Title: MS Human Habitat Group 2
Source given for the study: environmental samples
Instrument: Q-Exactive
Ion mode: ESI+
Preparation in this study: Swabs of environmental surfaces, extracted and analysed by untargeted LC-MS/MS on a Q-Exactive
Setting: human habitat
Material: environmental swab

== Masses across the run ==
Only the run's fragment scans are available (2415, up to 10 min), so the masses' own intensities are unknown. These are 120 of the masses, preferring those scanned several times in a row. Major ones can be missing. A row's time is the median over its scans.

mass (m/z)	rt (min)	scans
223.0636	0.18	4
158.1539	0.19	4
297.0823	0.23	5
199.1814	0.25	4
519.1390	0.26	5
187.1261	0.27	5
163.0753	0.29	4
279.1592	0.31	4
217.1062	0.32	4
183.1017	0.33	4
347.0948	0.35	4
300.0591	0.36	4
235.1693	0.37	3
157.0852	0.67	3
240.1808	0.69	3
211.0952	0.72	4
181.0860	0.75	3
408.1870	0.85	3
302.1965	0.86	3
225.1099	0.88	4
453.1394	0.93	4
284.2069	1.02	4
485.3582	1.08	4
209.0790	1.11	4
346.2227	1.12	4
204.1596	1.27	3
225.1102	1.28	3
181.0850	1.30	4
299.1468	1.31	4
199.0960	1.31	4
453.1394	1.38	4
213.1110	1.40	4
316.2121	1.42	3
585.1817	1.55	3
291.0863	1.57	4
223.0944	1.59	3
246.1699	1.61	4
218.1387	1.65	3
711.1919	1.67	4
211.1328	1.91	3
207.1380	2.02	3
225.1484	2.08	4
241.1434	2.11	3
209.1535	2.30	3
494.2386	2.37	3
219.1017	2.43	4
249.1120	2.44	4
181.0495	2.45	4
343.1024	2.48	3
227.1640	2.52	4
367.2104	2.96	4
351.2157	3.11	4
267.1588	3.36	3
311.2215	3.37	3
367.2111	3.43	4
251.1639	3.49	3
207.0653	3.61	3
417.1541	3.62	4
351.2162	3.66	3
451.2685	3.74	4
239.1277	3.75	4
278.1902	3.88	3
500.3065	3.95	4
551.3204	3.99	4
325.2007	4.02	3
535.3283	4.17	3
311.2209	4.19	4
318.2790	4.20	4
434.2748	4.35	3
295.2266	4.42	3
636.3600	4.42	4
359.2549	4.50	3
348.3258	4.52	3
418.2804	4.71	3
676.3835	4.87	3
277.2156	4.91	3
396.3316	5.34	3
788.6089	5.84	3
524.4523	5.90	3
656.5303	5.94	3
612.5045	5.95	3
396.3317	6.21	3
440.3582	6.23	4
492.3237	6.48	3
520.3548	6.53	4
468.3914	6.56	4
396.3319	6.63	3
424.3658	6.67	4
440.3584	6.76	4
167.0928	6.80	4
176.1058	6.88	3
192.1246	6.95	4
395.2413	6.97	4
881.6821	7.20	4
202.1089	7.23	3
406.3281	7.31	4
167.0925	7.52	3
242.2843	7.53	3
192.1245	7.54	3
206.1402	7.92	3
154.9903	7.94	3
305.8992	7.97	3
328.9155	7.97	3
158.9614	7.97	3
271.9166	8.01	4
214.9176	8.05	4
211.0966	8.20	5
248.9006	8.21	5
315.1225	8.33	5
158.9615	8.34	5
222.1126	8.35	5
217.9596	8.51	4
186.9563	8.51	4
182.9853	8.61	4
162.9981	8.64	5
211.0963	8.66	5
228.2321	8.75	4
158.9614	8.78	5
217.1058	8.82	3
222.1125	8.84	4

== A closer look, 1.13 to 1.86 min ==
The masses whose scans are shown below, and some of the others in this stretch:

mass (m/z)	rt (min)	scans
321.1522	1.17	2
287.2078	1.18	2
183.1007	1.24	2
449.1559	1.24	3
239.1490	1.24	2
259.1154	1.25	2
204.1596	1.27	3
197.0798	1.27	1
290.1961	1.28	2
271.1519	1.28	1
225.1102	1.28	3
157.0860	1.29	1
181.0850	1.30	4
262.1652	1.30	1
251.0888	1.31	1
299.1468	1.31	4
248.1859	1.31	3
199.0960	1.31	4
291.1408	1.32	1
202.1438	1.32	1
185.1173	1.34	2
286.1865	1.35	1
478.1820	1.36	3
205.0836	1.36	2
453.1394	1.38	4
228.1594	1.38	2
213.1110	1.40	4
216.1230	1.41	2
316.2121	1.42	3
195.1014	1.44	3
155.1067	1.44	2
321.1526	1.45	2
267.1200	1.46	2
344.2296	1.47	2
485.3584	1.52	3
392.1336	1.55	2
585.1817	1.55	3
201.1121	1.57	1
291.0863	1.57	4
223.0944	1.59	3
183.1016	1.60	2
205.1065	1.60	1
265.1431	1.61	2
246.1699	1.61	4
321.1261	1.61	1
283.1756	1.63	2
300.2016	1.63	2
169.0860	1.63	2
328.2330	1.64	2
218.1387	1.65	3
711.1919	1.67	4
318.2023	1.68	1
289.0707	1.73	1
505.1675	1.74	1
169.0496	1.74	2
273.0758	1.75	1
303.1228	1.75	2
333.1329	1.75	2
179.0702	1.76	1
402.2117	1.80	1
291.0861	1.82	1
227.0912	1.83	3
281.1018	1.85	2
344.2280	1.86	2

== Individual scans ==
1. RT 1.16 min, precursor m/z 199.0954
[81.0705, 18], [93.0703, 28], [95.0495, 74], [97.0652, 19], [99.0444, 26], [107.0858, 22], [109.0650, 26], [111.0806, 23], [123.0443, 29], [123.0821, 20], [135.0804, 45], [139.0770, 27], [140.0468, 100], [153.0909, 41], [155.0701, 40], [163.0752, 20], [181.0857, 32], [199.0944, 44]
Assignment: Ion C10H15O4+, likely [M+H]+ of C10H14O4; structure open. A better scan would help confirm this. Estimated probability 0.73.
Annotated peaks: m/z 199.0944 precursor | m/z 181.0857 C10H13O3+ | m/z 163.0752 C10H11O2+ | m/z 155.0701 C8H11O3+ | m/z 153.0909 C9H13O2+ | m/z 140.0468 C7H8O3+• | m/z 135.0804 C9H11O+ | m/z 123.0443 C7H7O2+ | m/z 111.0806 C7H11O+ | m/z 109.0650 C7H9O+ | m/z 107.0858 C8H11+ | m/z 99.0444 C5H7O2+ | m/z 97.0652 C6H9O+ | m/z 95.0495 C6H7O+ | m/z 93.0703 C7H9+ | m/z 81.0705 C6H9+

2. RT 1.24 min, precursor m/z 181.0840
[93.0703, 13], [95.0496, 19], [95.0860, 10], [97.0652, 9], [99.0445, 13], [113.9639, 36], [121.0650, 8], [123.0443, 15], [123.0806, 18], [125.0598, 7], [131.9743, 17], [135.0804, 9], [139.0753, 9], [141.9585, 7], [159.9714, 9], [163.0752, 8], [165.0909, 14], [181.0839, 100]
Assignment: Elutes with scan 1, and the two masses fit one molecule, C10H14O4, as [M+H]+ there and [M+H-H2O]+ here. From this scan alone: Best ion formula, uncertain: C8H14NaO3+. This spectrum alone may not be enough to confirm it.

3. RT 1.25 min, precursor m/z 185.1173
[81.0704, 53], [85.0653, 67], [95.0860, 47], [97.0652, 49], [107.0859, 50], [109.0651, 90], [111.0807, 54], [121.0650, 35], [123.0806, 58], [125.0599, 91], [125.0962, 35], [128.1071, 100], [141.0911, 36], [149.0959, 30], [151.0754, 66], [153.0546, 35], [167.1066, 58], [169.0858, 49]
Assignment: Ion C10H17O3+, likely [M+H]+ of C10H16O3; structure open. Estimated probability 0.94.
Annotated peaks: m/z 169.0858 C9H13O3+ | m/z 167.1066 C10H15O2+ | m/z 151.0754 C9H11O2+ | m/z 149.0959 C10H13O+ | m/z 141.0911 C8H13O2+ | m/z 125.0962 C8H13O+ | m/z 125.0599 C7H9O2+ | m/z 121.0650 C8H9O+ | m/z 111.0807 C7H11O+ | m/z 109.0651 C7H9O+ | m/z 107.0859 C8H11+ | m/z 97.0652 C6H9O+ | m/z 95.0860 C7H11+ | m/z 85.0653 C5H9O+ | m/z 81.0704 C6H9+

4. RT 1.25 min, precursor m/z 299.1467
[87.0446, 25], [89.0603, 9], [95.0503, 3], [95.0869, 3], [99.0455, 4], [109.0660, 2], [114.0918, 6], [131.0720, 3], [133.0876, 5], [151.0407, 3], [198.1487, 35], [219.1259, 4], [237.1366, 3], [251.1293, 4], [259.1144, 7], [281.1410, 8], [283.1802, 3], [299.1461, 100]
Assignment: Small ions: 114.0918 C6H12NO+, 89.0603 C4H9O2+, 87.0446 C4H7O2+. No formula scored well. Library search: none.

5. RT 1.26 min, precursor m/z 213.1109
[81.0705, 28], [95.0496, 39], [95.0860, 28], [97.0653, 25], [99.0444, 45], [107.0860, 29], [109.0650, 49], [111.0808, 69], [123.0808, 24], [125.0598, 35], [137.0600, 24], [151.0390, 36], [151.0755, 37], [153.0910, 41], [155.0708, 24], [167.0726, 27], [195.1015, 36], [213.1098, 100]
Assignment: Losses from the precursor: H2O to 195.1015, C2H4O2 to 153.0910. Small ions: 155.0708 C8H11O3+, 125.0598 C7H9O2+, 111.0808 C7H11O+, 109.0650 C7H9O+, 107.0860 C8H11+, 99.0444 C5H7O2+, 97.0653 C6H9O+, 95.0860 C7H11+, 95.0496 C6H7O+, 81.0705 C6H9+. No formula scored well. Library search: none.

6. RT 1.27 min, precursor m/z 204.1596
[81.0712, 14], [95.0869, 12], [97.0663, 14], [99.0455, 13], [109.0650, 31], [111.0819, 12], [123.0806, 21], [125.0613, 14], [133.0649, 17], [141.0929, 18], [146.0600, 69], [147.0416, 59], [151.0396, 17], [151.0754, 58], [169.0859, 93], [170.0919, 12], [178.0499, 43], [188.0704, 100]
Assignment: Best ion formula, uncertain: C10H22NO3+. This spectrum alone may not be enough to confirm it. Much of the strong signal is not assigned to this ion.

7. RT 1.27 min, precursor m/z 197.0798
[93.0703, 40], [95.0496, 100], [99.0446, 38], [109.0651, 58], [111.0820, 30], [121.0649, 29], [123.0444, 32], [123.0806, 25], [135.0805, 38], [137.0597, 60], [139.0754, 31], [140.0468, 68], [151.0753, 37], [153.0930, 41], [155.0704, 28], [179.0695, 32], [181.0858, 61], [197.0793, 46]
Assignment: Best ion formula, uncertain: C10H13O4+. A better scan would help confirm this. Estimated probability 0.79.
Annotated peaks: m/z 197.0793 precursor | m/z 179.0695 C10H11O3+ | m/z 155.0704 C8H11O3+ | m/z 151.0753 C9H11O2+ | m/z 140.0468 C7H8O3+• | m/z 139.0754 C8H11O2+ | m/z 137.0597 C8H9O2+ | m/z 135.0805 C9H11O+ | m/z 123.0444 C7H7O2+ | m/z 121.0649 C8H9O+ | m/z 109.0651 C7H9O+ | m/z 99.0446 C5H7O2+ | m/z 95.0496 C6H7O+ | m/z 93.0703 C7H9+

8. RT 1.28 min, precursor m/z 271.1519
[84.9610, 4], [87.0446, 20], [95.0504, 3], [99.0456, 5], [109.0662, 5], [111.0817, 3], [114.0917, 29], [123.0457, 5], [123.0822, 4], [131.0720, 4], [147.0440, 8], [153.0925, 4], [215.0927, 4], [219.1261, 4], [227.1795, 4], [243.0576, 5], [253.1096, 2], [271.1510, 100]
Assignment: Small ions: 114.0917 C6H12NO+, 87.0446 C4H7O2+. No formula scored well. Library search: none.

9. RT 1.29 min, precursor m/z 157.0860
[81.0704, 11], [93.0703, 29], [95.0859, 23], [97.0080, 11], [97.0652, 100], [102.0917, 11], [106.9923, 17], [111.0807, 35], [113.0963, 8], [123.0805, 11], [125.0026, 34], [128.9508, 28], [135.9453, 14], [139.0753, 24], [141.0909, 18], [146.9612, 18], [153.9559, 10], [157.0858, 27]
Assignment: Ion C8H13O3+, likely [M+H]+ of C8H12O3; structure open. Estimated probability 0.90.
Annotated peaks: m/z 157.0858 precursor | m/z 139.0753 C8H11O2+ | m/z 113.0963 C7H13O+ | m/z 111.0807 C7H11O+ | m/z 97.0652 C6H9O+ | m/z 95.0859 C7H11+ | m/z 93.0703 C7H9+ | m/z 81.0704 C6H9+

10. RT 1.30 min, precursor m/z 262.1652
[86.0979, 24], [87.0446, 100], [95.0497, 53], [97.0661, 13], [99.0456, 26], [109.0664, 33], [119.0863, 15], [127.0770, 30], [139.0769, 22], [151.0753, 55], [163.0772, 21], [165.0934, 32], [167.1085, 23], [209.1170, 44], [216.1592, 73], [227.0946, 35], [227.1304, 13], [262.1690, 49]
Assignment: Best ion formula, uncertain: C12H24NO5+.

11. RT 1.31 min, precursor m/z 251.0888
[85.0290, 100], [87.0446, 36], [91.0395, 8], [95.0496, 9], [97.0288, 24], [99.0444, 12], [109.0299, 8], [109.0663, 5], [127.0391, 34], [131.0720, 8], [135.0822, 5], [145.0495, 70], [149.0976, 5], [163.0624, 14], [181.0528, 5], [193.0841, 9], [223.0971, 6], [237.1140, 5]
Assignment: Ion formula C11H16NaO5+; adduct and structure open. This ion alone may not settle the call. Estimated probability 0.96.
Annotated peaks: m/z 193.0841 C9H14NaO3+ | m/z 145.0495 C6H9O4+ | m/z 127.0391 C6H7O3+ | m/z 99.0444 C5H7O2+ | m/z 97.0288 C5H5O2+ | m/z 95.0496 C6H7O+ | m/z 91.0395 C3H7O3+ | m/z 87.0446 C4H7O2+ | m/z 85.0290 C4H5O2+

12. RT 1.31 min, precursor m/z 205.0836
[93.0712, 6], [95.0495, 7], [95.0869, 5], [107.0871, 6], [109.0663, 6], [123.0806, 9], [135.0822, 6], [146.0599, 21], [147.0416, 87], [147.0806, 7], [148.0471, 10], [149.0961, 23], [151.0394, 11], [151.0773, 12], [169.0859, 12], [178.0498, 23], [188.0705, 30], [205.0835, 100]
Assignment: Best ion formula, uncertain: C10H14NaO3+. A better scan would help confirm this. Estimated probability 0.88.
Annotated peaks: m/z 205.0835 precursor | m/z 169.0859 C9H13O3+ | m/z 147.0806 C10H11O+ | m/z 147.0416 C7H8NaO2+ | m/z 95.0495 C6H7O+

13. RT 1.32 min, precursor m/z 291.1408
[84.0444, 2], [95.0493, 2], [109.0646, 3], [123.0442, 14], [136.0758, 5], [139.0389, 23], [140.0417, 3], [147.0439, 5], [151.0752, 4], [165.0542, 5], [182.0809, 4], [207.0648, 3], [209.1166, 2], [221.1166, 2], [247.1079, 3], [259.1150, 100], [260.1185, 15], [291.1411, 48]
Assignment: Best ion formula, uncertain: C11H24NaO7+. This ion alone may not settle the call. Estimated probability 0.69.
Annotated peaks: m/z 291.1411 precursor | m/z 259.1150 C10H20NaO6+ | m/z 151.0752 C9H11O2+ | m/z 139.0389 C7H7O3+ | m/z 123.0442 C7H7O2+

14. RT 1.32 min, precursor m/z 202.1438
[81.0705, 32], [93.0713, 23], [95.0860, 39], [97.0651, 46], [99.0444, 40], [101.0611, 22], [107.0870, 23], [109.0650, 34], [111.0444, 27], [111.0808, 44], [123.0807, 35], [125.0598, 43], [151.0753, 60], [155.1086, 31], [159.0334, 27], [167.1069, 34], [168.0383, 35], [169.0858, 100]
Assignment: Comes out with scan 3, and together they fit one molecule, C10H16O3, as [M+H]+ there and [M+NH4]+ here. So this ion is probably C10H20NO3+.

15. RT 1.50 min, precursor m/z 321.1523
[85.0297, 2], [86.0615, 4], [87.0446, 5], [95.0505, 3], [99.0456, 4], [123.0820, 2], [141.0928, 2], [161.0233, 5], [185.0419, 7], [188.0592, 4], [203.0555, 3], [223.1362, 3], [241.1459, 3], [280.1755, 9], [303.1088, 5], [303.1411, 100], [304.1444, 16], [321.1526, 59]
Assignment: Losses from the precursor: H2O to 303.1411. Candidate ion formulas, none certain: C18H25O3S+ 0.20. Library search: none.

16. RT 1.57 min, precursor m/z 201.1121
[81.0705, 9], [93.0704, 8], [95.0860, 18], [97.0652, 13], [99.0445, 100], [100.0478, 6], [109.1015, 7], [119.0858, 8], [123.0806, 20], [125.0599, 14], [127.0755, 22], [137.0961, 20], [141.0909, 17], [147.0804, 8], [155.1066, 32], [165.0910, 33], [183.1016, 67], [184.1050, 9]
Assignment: Ion C10H17O4+, likely [M+H]+ of C10H16O4; structure open. Estimated probability 0.91.
Structure candidates for C10H16O4 [M+H]+, most likely first: 6,9-dioxo-decanoic acid, CC(=O)CCC(=O)CCCCC(=O)O: 0.31 | other: 0.69
Annotated peaks: m/z 183.1016 C10H15O3+ | m/z 165.0910 C10H13O2+ | m/z 155.1066 C9H15O2+ | m/z 147.0804 C10H11O+ | m/z 141.0909 C8H13O2+ | m/z 137.0961 C9H13O+ | m/z 127.0755 C7H11O2+ | m/z 125.0599 C7H9O2+ | m/z 119.0858 C9H11+ | m/z 109.1015 C8H13+ | m/z 99.0445 C5H7O2+ | m/z 97.0652 C6H9O+ | m/z 95.0860 C7H11+ | m/z 93.0704 C7H9+ | m/z 81.0705 C6H9+

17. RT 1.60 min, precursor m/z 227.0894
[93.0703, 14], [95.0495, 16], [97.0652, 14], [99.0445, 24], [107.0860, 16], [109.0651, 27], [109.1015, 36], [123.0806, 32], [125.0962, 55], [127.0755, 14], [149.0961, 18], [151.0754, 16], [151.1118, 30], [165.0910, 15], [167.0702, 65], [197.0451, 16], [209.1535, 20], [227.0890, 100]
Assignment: Ion C9H16NaO5+, likely [M+Na]+ of C9H16O5; structure open. This ion alone may not settle the call. Estimated probability 0.92.
Annotated peaks: m/z 227.0890 precursor | m/z 167.0702 C9H11O3+ | m/z 151.0754 C9H11O2+ | m/z 127.0755 C7H11O2+ | m/z 125.0962 C8H13O+ | m/z 109.1015 C8H13+ | m/z 109.0651 C7H9O+ | m/z 107.0860 C8H11+ | m/z 99.0445 C5H7O2+ | m/z 97.0652 C6H9O+ | m/z 95.0495 C6H7O+ | m/z 93.0703 C7H9+

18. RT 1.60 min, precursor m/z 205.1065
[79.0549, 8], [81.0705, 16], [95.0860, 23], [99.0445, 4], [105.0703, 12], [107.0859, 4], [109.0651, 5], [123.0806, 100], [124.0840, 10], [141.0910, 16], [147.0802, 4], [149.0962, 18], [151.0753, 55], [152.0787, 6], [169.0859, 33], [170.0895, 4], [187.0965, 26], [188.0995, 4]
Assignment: Ion C9H17O5+, likely [M+H]+ of C9H16O5; structure open. Estimated probability 0.99.
Annotated peaks: m/z 187.0965 C9H15O4+ | m/z 169.0859 C9H13O3+ | m/z 151.0753 C9H11O2+ | m/z 141.0910 C8H13O2+ | m/z 109.0651 C7H9O+ | m/z 105.0703 C8H9+ | m/z 99.0445 C5H7O2+ | m/z 95.0860 C7H11+ | m/z 81.0705 C6H9+ | m/z 79.0549 C6H7+

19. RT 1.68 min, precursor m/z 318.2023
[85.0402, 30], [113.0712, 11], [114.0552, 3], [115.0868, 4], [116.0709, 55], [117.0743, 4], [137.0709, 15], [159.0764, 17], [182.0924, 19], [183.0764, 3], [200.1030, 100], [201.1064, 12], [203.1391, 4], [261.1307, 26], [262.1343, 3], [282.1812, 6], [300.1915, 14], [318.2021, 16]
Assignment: Best ion formula, uncertain: C14H28N3O5+. Estimated probability 0.61.
Annotated peaks: m/z 318.2021 precursor | m/z 300.1915 C14H26N3O4+ | m/z 282.1812 C14H24N3O3+ | m/z 200.1030 C8H14N3O3+ | m/z 159.0764 C6H11N2O3+ | m/z 137.0709 C7H9N2O+ | m/z 116.0709 C5H10NO2+ | m/z 113.0712 C5H9N2O+ | m/z 85.0402 C3H5N2O+

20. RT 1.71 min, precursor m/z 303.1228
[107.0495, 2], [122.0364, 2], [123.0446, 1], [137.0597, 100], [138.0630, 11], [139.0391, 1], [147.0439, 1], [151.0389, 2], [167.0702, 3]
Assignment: Ion C17H19O5+, likely [M+H]+ of C17H18O5; structure open. Estimated probability 0.98.
Annotated peaks: m/z 137.0597 C8H9O2+

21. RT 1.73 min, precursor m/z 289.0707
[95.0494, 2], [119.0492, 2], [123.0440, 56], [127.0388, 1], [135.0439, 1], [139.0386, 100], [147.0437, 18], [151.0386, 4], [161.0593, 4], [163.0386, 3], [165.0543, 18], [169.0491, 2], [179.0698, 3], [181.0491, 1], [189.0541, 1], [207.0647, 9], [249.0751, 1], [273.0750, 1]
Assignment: Ion formula C15H13O6+; adduct and structure open. Estimated probability 0.99. Likely class: Flavonoids.
Annotated peaks: m/z 207.0647 C11H11O4+ | m/z 165.0543 C9H9O3+ | m/z 161.0593 C10H9O2+ | m/z 147.0437 C9H7O2+ | m/z 139.0386 C7H7O3+ | m/z 123.0440 C7H7O2+

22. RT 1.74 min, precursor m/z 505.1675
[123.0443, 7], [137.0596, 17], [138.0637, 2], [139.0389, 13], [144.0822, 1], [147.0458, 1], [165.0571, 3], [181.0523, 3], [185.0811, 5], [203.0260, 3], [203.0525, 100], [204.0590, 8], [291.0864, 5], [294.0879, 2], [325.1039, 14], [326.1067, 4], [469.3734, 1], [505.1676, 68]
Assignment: [M+Na]+ of C23H30O11. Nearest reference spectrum Hovetrichoside A, COc1cc(C(CO)C(OC2OC(CO)C(O)C(O)C2O)c2ccc(O)c(OC)c2)ccc1O; the fit is partial, so an isomer is as likely.
Annotated peaks: m/z 505.1676 precursor | m/z 325.1039 C17H18NaO5+ | m/z 203.0525 C6H12NaO6+ | m/z 137.0596 C8H9O2+

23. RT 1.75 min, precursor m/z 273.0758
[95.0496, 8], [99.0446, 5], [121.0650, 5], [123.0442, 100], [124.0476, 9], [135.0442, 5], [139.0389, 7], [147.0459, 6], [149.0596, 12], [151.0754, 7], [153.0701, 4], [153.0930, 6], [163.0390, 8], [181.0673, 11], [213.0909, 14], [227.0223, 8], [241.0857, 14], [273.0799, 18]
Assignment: Ion formula C15H13O5+; adduct and structure open. Estimated probability 0.97.
Annotated peaks: m/z 163.0390 C9H7O3+ | m/z 153.0701 C12H9+ | m/z 149.0596 C9H9O2+ | m/z 139.0389 C7H7O3+ | m/z 135.0442 C8H7O2+ | m/z 123.0442 C7H7O2+ | m/z 121.0650 C8H9O+ | m/z 99.0446 C5H7O2+ | m/z 95.0496 C6H7O+

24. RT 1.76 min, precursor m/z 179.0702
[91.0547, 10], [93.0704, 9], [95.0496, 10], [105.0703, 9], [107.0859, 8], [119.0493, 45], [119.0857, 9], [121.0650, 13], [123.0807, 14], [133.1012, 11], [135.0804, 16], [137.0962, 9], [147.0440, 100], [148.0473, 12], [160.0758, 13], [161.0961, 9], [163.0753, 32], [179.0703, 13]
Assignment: Ion formula C10H11O3+; adduct and structure open. Estimated probability 1.00.
Annotated peaks: m/z 179.0703 precursor | m/z 147.0440 C9H7O2+ | m/z 135.0804 C9H11O+ | m/z 121.0650 C8H9O+ | m/z 119.0493 C8H7O+ | m/z 107.0859 C8H11+ | m/z 105.0703 C8H9+ | m/z 95.0496 C6H7O+ | m/z 93.0704 C7H9+ | m/z 91.0547 C7H7+

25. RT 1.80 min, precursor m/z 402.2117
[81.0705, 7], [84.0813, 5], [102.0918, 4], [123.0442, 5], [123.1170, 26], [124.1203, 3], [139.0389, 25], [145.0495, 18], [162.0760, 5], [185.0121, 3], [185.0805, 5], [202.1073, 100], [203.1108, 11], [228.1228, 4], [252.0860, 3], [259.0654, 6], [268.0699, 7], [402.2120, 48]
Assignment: Ion C19H32NO8+, likely [M+H]+ of C19H31NO8; structure open. Estimated probability 0.92.
Structure candidates for C19H31NO8 [M+H]+, most likely first: CC1(C)CC(OC(=O)CCC(=O)O)CC(C)(C)N1CCOC(=O)CCC(=O)O (in silico): 0.21 | other: 0.79
Annotated peaks: m/z 402.2120 precursor | m/z 228.1228 C11H18NO4+ | m/z 202.1073 C9H16NO4+ | m/z 185.0805 C9H13O4+ | m/z 162.0760 C6H12NO4+ | m/z 145.0495 C6H9O4+ | m/z 139.0389 C7H7O3+ | m/z 123.1170 C9H15+ | m/z 123.0442 C7H7O2+ | m/z 84.0813 C5H10N+ | m/z 81.0705 C6H9+

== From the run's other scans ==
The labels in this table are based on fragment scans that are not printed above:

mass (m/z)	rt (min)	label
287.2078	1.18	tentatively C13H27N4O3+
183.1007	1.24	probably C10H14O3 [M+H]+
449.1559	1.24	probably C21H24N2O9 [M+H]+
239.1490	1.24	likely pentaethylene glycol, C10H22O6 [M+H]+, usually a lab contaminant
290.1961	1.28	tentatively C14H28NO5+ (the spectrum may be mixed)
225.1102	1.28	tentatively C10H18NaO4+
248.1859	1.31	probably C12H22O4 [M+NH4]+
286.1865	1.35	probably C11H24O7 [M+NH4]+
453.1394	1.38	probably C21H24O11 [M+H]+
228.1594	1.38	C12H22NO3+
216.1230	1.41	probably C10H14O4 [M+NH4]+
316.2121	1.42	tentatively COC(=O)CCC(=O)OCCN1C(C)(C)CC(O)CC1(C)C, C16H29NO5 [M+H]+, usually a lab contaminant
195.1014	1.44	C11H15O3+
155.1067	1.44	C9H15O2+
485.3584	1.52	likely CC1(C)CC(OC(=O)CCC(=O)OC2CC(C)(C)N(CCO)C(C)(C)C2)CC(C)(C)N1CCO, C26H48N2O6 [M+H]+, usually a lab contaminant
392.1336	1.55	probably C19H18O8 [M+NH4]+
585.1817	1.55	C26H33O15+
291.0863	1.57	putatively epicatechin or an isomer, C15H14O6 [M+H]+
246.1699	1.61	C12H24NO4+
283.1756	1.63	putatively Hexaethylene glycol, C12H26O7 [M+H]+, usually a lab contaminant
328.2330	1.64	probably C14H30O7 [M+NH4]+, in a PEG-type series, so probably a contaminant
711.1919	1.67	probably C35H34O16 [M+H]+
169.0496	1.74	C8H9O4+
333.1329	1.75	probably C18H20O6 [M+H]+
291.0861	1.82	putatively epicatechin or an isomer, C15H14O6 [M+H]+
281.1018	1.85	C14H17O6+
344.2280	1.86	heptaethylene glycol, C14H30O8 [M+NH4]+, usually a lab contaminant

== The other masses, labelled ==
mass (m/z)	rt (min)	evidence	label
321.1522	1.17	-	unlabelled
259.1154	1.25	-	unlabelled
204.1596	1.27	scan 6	tentatively C10H22NO3+ (the spectrum may be mixed)
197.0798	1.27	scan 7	tentatively C10H13O4+
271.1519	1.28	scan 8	unlabelled
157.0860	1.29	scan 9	probably C8H12O3 [M+H]+
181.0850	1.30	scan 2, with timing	tentatively C8H14NaO3+, though it may just be [M+H-H2O]+ of the molecule that gives 199.0960 (C10H14O4)
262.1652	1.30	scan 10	tentatively C12H24NO5+
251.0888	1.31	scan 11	probably C11H16NaO5+
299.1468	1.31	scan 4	unlabelled
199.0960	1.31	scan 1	probably C10H14O4 [M+H]+
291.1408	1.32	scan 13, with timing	probably [M+Na]+ of the molecule that gives 286.1865 (C11H24O7)
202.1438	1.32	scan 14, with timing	probably [M+NH4]+ of the molecule that gives 185.1173 (C10H16O3)
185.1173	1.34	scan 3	probably C10H16O3 [M+H]+
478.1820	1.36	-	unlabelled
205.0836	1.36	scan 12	tentatively C10H14NaO3+
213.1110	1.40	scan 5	unlabelled
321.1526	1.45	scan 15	unlabelled
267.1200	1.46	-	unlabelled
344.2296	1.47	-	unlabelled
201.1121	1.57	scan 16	probably C10H16O4 [M+H]+
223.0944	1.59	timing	probably [M+Na]+ of the molecule that gives 201.1121 (C10H16O4)
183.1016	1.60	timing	probably [M+H-H2O]+ of the molecule that gives 201.1121 (C10H16O4)
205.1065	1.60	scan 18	probably C9H16O5 [M+H]+
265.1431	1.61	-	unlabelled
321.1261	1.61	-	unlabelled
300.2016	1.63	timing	probably [M+NH4]+ of the molecule that gives 283.1756 (putatively Hexaethylene glycol), usually a lab contaminant
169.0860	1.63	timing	probably [M+H-2H2O]+ of the molecule that gives 205.1065 (C9H16O5)
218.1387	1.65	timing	probably [M+NH4]+ of the molecule that gives 201.1121 (C10H16O4)
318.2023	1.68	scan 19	tentatively C14H28N3O5+
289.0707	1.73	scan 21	C15H13O6+
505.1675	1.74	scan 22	tentatively Hovetrichoside A or an isomer, C23H30O11 [M+Na]+
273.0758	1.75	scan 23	C15H13O5+
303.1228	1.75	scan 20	probably C17H18O5 [M+H]+
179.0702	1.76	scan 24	C10H11O3+
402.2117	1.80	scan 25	probably C19H31NO8 [M+H]+
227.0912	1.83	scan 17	probably C9H16O5 [M+Na]+

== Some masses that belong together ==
- At 1.34 min, 2 masses probably come from one molecule, C10H16O3: 185.1173 [M+H]+ and 202.1438 [M+NH4]+.
- At 1.35 min, 2 masses probably come from one molecule, C11H24O7: 286.1865 [M+NH4]+ and 291.1408 [M+Na]+.
- At 1.57 min, 4 masses probably come from one molecule, C10H16O4: 201.1121 [M+H]+, 223.0944 [M+Na]+, 218.1387 [M+NH4]+ and 183.1016 [M+H-H2O]+.
- At 1.60 min, 2 masses probably come from one molecule, C9H16O5: 205.1065 [M+H]+ and 169.0860 [M+H-2H2O]+.
- At 1.63 min, 2 masses probably come from one molecule, putatively Hexaethylene glycol (C12H26O7), usually a lab contaminant: 283.1756 [M+H]+ and 300.2016 [M+NH4]+.